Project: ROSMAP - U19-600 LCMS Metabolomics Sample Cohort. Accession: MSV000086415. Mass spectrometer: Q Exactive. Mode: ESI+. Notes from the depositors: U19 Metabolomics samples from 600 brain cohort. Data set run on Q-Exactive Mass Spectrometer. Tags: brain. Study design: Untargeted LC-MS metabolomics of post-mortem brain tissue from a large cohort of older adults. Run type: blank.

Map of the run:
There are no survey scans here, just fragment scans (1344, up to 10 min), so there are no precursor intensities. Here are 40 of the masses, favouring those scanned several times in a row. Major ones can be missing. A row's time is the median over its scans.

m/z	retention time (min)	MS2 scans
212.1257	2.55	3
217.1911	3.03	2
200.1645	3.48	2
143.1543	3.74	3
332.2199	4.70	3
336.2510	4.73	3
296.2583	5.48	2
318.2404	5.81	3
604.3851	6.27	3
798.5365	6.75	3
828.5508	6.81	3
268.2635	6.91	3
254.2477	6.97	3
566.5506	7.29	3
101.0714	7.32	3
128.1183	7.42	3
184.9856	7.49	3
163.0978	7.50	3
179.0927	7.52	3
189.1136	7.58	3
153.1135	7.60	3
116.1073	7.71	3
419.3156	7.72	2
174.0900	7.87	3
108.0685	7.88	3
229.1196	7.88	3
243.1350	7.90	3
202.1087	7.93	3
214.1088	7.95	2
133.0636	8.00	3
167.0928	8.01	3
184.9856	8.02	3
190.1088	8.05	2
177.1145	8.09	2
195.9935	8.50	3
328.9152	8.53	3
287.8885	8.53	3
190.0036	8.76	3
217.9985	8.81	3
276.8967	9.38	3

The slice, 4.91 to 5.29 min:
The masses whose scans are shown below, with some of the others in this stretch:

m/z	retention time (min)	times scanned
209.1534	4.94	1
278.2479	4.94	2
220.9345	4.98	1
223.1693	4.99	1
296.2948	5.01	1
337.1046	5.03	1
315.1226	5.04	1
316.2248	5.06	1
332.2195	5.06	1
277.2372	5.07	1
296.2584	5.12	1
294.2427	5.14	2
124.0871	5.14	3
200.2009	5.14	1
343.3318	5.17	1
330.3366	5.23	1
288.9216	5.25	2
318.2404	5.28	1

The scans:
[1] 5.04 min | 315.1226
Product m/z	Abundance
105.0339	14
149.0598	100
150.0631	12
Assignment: Likely Diethylene glycol dibenzoate, O=C(OCCOCCOC(=O)c1ccccc1)c1ccccc1 (C18H18O5, [M+H]+).
Peak formulas, by exact mass:
m/z 105.0339 C7H5O+ benzoyl
m/z 149.0598 C9H9O2+ (piece *CCOC(=O)c1ccccc1)
Ranked candidates for C18H18O5 [M+H]+:
Diethylene glycol dibenzoate, O=C(OCCOCCOC(=O)c1ccccc1)c1ccccc1, p=0.84
not listed, p=0.16

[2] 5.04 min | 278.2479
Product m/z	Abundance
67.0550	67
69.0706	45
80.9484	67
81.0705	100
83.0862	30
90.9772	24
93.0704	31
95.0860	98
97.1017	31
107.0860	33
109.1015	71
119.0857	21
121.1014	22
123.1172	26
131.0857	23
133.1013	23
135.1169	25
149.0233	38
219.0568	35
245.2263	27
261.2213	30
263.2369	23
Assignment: Best ion formula, uncertain: C18H32NO+.
Peak formulas, by exact mass:
m/z 67.0550 C5H7+
m/z 69.0706 C5H9+
m/z 81.0705 C6H9+
m/z 83.0862 C6H11+
m/z 93.0704 C7H9+
m/z 95.0860 C7H11+
m/z 97.1017 C7H13+
m/z 107.0860 C8H11+
m/z 109.1015 C8H13+
m/z 119.0857 C9H11+
m/z 121.1014 C9H13+
m/z 123.1172 C9H15+
m/z 131.0857 C10H11+
m/z 133.1013 C10H13+
m/z 135.1169 C10H15+
m/z 261.2213 C18H29O+ (NH3 lost)

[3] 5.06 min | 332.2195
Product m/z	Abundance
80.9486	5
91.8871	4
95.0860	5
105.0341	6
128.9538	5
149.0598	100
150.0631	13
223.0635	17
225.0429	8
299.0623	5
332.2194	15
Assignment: Likely metal adduct ion.

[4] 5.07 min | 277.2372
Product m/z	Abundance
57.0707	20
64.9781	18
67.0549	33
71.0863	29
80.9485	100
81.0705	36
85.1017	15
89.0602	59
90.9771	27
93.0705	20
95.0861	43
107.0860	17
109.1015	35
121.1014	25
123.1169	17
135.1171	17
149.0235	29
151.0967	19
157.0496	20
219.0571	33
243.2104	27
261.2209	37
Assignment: Ion C15H33O4+, likely [M+H]+ of C15H32O4; structure open.
Peak formulas, by exact mass:
m/z 57.0707 C4H9+
m/z 67.0549 C5H7+
m/z 71.0863 C5H11+
m/z 81.0705 C6H9+
m/z 85.1017 C6H13+
m/z 93.0705 C7H9+
m/z 95.0861 C7H11+
m/z 107.0860 C8H11+
m/z 109.1015 C8H13+
m/z 121.1014 C9H13+
m/z 123.1169 C9H15+
m/z 135.1171 C10H15+
m/z 151.0967 C6H15O4+
Ranked candidates for C15H32O4 [M+H]+:
2-[2-(2-nonoxyethoxy)ethoxy]ethanol, CCCCCCCCCOCCOCCOCCO, p=0.27
not listed, p=0.73

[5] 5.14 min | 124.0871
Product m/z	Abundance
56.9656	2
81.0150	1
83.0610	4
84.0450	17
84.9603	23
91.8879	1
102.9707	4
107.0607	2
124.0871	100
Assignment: Best ion formula, uncertain: C6H10N3+. This scan alone may not settle the call.

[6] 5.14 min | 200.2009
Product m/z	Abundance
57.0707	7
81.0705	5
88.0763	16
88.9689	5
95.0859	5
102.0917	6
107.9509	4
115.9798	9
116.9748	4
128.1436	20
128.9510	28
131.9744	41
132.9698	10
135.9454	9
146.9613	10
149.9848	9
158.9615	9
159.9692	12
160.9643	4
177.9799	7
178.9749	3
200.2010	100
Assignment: Ion C12H26NO+, likely [M+H]+ of C12H25NO; structure open.

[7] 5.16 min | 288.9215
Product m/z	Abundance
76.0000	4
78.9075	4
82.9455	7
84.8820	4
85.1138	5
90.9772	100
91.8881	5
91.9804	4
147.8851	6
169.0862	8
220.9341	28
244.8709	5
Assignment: Likely inorganic or metal-containing ion.

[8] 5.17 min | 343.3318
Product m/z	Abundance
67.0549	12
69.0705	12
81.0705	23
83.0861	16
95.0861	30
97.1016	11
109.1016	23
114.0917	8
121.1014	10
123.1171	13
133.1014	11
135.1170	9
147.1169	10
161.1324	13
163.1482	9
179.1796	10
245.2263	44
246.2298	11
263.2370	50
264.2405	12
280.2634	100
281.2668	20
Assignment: Fragments with one fitting formula: 135.1170 C10H15+, 133.1014 C10H13+, 123.1171 C9H15+, 121.1014 C9H13+, 114.0917 C6H12NO+, 109.1016 C8H13+, 97.1016 C7H13+, 95.0861 C7H11+, 83.0861 C6H11+, 81.0705 C6H9+, 69.0705 C5H9+, 67.0549 C5H7+. Tentative formulas, best first: C20H43N2O2+, score 0.33.

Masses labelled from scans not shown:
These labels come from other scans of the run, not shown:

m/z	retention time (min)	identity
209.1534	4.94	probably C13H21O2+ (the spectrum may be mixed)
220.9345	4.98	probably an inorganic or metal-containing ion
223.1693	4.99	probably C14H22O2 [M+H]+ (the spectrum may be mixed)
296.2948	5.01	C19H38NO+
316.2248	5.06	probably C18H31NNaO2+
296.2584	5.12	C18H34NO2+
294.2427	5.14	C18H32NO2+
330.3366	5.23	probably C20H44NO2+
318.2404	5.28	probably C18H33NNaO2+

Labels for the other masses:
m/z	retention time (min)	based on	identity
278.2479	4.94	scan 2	tentatively C18H32NO+
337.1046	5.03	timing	probably [M+Na]+ of the molecule that gives 315.1226 (likely Diethylene glycol dibenzoate), usually a lab contaminant
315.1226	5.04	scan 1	likely Diethylene glycol dibenzoate, C18H18O5 [M+H]+, usually a lab contaminant
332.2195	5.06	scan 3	probably a metal adduct ion
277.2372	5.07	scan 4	probably C15H32O4 [M+H]+
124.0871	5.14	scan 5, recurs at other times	tentatively C6H10N3+ (perhaps background, or a peak's tail)
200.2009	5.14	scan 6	probably C12H25NO [M+H]+
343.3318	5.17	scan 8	unassigned
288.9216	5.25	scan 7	probably an inorganic or metal-containing ion

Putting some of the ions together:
- At 5.04 min, 2 masses probably come from one molecule, likely Diethylene glycol dibenzoate (C18H18O5), usually a lab contaminant: 315.1226 [M+H]+ and 337.1046 [M+Na]+.